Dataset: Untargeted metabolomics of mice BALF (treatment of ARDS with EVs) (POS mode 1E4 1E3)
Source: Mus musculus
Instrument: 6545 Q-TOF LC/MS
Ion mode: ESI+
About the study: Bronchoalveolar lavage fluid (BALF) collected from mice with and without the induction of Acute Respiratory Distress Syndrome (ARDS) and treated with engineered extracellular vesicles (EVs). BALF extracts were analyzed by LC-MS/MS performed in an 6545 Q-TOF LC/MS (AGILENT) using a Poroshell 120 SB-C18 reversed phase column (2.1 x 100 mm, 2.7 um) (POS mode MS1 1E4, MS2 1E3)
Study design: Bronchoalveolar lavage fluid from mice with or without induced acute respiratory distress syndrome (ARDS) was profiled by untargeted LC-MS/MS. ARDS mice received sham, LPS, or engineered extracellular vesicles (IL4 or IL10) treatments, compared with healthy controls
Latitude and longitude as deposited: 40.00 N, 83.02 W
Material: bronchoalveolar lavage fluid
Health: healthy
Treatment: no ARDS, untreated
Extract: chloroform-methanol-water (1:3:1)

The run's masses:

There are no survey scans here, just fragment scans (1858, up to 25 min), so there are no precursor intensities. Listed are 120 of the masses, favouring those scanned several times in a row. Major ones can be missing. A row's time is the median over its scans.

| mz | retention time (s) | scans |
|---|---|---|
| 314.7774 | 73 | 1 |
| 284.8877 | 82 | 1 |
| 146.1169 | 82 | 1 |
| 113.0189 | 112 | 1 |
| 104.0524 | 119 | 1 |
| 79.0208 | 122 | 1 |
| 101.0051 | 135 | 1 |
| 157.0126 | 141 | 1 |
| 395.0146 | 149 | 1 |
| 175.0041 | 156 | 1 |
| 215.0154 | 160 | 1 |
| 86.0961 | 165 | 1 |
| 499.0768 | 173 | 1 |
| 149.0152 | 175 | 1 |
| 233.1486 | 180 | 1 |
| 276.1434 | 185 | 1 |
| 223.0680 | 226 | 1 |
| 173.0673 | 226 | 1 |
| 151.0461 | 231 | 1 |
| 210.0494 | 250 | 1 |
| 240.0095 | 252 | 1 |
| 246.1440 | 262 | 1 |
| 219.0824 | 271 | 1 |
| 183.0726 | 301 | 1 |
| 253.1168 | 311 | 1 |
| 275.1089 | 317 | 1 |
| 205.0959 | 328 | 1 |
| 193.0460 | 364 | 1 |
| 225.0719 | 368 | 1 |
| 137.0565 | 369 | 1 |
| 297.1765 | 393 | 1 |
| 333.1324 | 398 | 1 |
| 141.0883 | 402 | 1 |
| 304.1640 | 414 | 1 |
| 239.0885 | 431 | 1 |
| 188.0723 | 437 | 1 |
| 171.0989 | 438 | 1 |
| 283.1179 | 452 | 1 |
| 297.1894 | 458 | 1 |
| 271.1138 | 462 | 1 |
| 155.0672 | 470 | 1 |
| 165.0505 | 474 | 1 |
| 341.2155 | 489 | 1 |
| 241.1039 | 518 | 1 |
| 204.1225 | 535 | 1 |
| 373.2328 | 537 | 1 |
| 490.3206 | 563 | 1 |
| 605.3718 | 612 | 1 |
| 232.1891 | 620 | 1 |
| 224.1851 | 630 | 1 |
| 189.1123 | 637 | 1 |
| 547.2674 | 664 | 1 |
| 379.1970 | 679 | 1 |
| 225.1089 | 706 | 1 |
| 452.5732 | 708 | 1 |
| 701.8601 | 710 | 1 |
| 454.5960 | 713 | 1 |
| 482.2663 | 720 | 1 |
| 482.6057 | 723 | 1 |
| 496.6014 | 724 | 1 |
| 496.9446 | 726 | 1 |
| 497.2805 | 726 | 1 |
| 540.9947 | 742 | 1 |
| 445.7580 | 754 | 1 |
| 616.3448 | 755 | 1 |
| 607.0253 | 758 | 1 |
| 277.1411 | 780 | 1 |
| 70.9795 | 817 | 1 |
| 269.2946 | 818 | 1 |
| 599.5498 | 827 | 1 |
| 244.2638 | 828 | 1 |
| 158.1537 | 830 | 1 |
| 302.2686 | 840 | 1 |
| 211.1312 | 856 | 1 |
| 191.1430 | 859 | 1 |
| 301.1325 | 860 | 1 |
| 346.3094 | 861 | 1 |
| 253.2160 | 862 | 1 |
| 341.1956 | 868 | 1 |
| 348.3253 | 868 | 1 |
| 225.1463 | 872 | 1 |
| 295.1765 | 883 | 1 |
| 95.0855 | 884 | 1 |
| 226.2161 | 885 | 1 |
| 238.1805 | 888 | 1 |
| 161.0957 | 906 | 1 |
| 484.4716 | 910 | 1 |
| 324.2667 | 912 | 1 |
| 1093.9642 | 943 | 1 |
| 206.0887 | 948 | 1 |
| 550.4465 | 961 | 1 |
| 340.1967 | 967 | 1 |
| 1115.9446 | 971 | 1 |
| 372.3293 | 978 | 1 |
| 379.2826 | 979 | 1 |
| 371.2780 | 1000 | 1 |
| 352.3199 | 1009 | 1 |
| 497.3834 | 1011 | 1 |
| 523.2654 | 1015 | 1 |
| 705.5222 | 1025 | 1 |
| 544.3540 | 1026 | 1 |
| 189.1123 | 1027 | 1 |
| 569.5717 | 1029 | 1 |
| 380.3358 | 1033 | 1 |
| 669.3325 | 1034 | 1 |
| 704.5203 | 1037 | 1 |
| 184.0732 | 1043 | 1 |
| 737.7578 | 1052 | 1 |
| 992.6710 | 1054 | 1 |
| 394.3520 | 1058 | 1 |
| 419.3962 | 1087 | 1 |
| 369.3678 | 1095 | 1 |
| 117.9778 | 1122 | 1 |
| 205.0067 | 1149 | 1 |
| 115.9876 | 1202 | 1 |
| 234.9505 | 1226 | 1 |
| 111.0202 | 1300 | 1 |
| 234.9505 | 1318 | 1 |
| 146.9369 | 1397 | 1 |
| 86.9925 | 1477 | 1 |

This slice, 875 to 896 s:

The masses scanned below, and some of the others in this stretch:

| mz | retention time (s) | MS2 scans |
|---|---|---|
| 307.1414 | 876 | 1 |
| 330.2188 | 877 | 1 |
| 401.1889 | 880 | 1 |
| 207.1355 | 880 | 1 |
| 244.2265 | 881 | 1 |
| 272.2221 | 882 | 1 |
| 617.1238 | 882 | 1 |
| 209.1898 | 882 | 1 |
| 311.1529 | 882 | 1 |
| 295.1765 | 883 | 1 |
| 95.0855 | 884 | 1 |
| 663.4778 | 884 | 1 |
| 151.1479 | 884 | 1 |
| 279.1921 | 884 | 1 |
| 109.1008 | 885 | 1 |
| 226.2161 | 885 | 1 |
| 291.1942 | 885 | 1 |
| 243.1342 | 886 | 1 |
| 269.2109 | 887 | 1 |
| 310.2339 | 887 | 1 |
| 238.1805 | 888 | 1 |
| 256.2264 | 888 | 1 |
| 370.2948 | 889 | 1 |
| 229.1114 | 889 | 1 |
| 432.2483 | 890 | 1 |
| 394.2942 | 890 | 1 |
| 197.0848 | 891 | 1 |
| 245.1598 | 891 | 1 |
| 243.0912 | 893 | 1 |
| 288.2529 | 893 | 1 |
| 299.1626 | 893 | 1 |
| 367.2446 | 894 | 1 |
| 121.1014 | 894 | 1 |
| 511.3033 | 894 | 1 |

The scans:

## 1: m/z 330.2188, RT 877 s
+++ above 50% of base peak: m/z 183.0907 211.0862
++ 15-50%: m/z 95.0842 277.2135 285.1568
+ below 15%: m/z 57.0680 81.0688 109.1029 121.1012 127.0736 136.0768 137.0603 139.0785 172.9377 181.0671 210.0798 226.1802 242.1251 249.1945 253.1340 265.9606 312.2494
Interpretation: No formula scored well. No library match.

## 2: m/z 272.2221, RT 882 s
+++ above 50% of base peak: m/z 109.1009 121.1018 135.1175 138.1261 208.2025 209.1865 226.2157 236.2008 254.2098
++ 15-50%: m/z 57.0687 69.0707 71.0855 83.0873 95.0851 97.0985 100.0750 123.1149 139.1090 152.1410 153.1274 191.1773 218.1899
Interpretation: C15H30NO3+; most likely C15H29NO3 as [M+H]+. No structure assigned. Confidence 0.92.
Peak formulas, by exact mass: 254.2098 = C15H28NO2+ loss of H2O; 236.2008 = C15H26NO+ loss of 2 H2O; 226.2157 = C14H28NO+ loss of CH2O2; 218.1899 = C15H24N+ loss of 3 H2O; 191.1773 = C14H23+; 153.1274 = C10H17O+; 138.1261 = C9H16N+; 135.1175 = C10H15+; 121.1018 = C9H13+; 109.1009 = C8H13+; 100.0750 = C5H10NO+; 95.0851 = C7H11+; 71.0855 = C5H11+; 69.0707 = C5H9+; 57.0687 = C4H9+

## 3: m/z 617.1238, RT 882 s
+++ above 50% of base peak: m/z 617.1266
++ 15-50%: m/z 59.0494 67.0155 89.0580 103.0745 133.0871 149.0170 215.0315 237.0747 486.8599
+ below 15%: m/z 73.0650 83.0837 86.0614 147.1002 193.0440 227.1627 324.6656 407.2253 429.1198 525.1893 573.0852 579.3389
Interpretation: Best ion formula, uncertain: C30H26NaO13+. This scan alone may not settle the call.

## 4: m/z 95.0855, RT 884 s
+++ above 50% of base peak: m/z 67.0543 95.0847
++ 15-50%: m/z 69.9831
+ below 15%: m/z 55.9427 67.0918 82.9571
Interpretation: Best ion formula, uncertain: C7H11+. Confidence 0.88.
Peak formulas, by exact mass: 95.0847 = C7H11+ (precursor); 67.0543 = C5H7+ loss of C2H4

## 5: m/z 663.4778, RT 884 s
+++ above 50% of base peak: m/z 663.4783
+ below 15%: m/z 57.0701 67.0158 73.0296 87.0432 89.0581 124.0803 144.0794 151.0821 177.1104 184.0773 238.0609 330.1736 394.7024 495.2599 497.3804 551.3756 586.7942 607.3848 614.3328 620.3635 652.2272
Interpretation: No formula scored well. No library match.

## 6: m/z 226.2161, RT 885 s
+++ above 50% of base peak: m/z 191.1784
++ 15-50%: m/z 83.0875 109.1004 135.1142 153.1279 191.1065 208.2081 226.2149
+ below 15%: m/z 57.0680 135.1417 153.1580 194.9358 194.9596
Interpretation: Ion formula C14H28NO+; adduct and structure open. Confidence 0.94.
Peak formulas, by exact mass: 226.2149 = C14H28NO+ (precursor); 191.1784 = C14H23+ loss of H2O + NH3; 153.1279 = C10H17O+ loss of C4H11N; 109.1004 = C8H13+

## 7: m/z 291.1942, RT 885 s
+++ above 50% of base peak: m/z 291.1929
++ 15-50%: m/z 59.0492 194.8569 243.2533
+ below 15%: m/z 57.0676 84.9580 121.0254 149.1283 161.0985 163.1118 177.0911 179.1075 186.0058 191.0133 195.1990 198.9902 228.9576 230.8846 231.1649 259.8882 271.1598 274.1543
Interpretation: No formula scored well. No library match.

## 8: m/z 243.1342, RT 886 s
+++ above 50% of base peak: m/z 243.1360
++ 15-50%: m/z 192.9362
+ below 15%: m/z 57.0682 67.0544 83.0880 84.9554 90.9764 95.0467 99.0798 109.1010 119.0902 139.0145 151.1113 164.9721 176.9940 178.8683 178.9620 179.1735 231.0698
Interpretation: Ion formula C14H20NaO2+; adduct and structure open. This ion alone may not settle the call.

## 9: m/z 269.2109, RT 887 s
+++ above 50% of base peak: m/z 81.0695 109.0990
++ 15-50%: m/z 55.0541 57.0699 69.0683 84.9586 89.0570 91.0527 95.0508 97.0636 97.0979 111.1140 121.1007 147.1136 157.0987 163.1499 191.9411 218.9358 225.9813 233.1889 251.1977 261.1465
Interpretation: Ion formula C16H29O3+; adduct and structure open. Some main peaks are unassigned, so the spectrum may be mixed.

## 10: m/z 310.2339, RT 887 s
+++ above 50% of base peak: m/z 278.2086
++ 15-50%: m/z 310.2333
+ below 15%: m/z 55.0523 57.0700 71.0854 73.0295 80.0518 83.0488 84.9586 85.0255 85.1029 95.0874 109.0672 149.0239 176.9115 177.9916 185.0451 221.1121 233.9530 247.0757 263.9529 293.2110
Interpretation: Best ion formula, uncertain: C16H33NNaO3+. This ion alone may not settle the call. Confidence 0.50.
Peak formulas, by exact mass: 310.2333 = C16H33NNaO3+ (precursor); 278.2086 = C15H29NNaO2+ loss of CH4O; 85.0255 = C2H6NaO2+; 83.0488 = C5H7O+; 71.0854 = C5H11+; 57.0700 = C4H9+

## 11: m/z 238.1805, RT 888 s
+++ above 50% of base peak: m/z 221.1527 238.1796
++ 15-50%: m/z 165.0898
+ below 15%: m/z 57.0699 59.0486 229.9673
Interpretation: Best ion formula, uncertain: C14H24NO2+. Confidence 0.90.
Peak formulas, by exact mass: 238.1796 = C14H24NO2+ (precursor); 221.1527 = C14H21O2+ loss of NH3; 165.0898 = C10H13O2+ loss of C4H11N; 59.0486 = C3H7O+; 57.0699 = C4H9+

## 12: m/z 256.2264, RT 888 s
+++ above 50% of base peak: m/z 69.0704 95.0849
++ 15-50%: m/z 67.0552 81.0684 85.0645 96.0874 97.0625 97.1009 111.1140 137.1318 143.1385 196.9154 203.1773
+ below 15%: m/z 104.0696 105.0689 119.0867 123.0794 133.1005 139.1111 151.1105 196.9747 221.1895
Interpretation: C15H30NO2+; most likely C15H26O2 as [M+NH4]+. No structure assigned. Confidence 0.83.
Peak formulas, by exact mass: 221.1895 = C15H25O+ loss of H2O + NH3; 203.1773 = C15H23+ loss of 2 H2O + NH3; 139.1111 = C9H15O+; 137.1318 = C10H17+; 133.1005 = C10H13+; 123.0794 = C8H11O+; 105.0689 = C8H9+; 97.1009 = C7H13+; 95.0849 = C7H11+; 85.0645 = C5H9O+; 81.0684 = C6H9+; 69.0704 = C5H9+; 67.0552 = C5H7+

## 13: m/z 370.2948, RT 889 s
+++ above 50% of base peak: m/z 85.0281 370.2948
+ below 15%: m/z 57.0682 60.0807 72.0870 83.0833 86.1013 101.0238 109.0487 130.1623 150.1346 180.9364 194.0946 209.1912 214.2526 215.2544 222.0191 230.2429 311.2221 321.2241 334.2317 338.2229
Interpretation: [M+H]+ of CAR 14:1, C21H39NO4 (rule-based lipid annotation). Double-bond position and branching are not determined.
Peak formulas, by exact mass: 370.2948 = C21H40NO4+ (precursor); 311.2221 = C18H31O4+ loss of C3H9N; 214.2526 = C14H32N+; 101.0238 = C4H5O3+; 85.0281 = C4H5O2+; 60.0807 = C3H10N+

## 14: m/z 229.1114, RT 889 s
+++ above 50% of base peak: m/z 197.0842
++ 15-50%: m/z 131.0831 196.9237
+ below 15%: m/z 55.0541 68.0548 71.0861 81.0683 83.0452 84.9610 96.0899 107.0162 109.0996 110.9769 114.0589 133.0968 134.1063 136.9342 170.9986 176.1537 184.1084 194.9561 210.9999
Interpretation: Precursor loses CH4O to 197.0842. No formula scored well. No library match.

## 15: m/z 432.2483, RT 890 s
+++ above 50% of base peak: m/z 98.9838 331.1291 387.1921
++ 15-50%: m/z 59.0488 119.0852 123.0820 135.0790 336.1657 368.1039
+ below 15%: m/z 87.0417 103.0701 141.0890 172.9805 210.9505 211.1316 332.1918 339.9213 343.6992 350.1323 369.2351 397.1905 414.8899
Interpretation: Precursor loses C2H7N to 387.1921. No formula scored well. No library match.

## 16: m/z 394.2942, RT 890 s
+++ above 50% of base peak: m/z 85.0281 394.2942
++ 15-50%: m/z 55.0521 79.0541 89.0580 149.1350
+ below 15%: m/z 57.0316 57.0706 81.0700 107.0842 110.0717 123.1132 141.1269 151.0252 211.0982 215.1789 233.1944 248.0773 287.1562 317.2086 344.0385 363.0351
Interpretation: Best ion formula, uncertain: C23H40NO4+. Confidence 0.63.
Peak formulas, by exact mass: 394.2942 = C23H40NO4+ (precursor); 317.2086 = C20H29O3+; 215.1789 = C16H23+; 141.1269 = C9H17O+; 107.0842 = C8H11+; 85.0281 = C4H5O2+; 81.0700 = C6H9+; 79.0541 = C6H7+; 57.0706 = C4H9+

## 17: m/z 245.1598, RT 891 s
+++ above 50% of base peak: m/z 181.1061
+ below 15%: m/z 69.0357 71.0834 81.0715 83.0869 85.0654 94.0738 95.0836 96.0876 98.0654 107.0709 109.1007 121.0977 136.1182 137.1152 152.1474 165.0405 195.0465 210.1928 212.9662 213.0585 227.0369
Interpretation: No formula scored well. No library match.

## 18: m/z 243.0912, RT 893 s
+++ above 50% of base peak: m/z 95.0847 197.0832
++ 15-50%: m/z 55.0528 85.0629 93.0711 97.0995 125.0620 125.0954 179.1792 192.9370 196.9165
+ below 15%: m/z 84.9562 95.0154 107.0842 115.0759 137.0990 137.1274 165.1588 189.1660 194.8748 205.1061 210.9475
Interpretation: No formula scored well. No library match.

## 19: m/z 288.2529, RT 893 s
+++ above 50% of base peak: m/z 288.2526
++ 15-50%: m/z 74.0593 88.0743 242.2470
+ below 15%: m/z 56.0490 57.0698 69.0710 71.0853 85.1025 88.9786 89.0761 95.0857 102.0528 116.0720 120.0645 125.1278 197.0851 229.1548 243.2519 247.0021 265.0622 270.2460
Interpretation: C16H34NO3+; most likely C16H33NO3 as [M+H]+. No structure assigned. Confidence 0.94. Likely class: Carboxylic acids and derivatives.
Ranked candidates for C16H33NO3 [M+H]+: 2-[dodecyl(2-hydroxyethyl)amino]acetic acid, CCCCCCCCCCCCN(CCO)CC(=O)O (0.25); something else (0.75)
Peak formulas, by exact mass: 288.2526 = C16H34NO3+ (precursor); 242.2470 = C15H32NO+ loss of CH2O2; 120.0645 = C4H10NO3+; 88.0743 = C4H10NO+; 74.0593 = C3H8NO+; 71.0853 = C5H11+; 57.0698 = C4H9+; 56.0490 = C3H6N+

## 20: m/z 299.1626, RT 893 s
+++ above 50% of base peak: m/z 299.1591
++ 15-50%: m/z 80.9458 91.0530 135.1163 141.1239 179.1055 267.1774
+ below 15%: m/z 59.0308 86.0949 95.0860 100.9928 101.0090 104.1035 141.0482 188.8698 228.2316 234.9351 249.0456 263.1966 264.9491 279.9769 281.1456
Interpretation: No formula scored well. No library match.

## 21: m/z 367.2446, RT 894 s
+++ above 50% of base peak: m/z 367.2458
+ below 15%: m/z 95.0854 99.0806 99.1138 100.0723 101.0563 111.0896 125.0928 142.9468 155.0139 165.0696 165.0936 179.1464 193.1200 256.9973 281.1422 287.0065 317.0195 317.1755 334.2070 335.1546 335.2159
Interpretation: No formula scored well. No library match.

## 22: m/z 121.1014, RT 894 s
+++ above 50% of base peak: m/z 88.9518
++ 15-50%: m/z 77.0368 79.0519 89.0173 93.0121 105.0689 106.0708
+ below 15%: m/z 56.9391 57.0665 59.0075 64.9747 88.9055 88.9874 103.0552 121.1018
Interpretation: Best ion formula, uncertain: C9H13+. This scan alone may not settle the call. Some main peaks are unassigned, so the spectrum may be mixed.

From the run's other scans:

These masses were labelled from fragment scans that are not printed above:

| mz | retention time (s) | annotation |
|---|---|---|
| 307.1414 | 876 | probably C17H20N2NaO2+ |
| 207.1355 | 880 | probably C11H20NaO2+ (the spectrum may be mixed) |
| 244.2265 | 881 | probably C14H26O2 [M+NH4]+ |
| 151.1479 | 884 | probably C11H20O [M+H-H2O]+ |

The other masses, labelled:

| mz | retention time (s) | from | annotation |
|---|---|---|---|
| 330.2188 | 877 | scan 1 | no label |
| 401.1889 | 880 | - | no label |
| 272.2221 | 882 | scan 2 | probably C15H29NO3 [M+H]+ |
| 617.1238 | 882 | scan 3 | tentatively C30H26NaO13+ |
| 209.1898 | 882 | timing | probably [M+H-H2O]+ of the molecule that gives 244.2265 (C14H26O2) |
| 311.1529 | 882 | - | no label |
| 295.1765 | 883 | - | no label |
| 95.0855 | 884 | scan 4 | tentatively C7H11+ |
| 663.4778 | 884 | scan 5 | no label |
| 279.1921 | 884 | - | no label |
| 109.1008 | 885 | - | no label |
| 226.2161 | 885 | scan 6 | C14H28NO+ |
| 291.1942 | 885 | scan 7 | no label |
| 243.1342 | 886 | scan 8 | probably C14H20NaO2+ |
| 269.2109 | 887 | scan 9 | probably C16H29O3+ (the spectrum may be mixed) |
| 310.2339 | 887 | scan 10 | tentatively C16H33NNaO3+ |
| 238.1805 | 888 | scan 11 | tentatively C14H24NO2+ |
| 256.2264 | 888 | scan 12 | probably C15H26O2 [M+NH4]+ |
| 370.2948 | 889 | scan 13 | CAR 14:1, C21H39NO4 [M+H]+ |
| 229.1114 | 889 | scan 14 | no label |
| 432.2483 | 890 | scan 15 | no label |
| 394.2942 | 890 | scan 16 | tentatively C23H40NO4+ |
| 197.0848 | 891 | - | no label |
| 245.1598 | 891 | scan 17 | no label |
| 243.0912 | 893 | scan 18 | no label |
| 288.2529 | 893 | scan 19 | probably C16H33NO3 [M+H]+ |
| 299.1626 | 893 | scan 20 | no label |
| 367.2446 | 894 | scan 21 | no label |
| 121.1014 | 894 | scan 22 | tentatively C9H13+ (the spectrum may be mixed) |
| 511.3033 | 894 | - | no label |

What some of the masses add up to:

- At 881 s, 2 masses probably come from one molecule, C14H26O2: 244.2265 [M+NH4]+ and 209.1898 [M+H-H2O]+.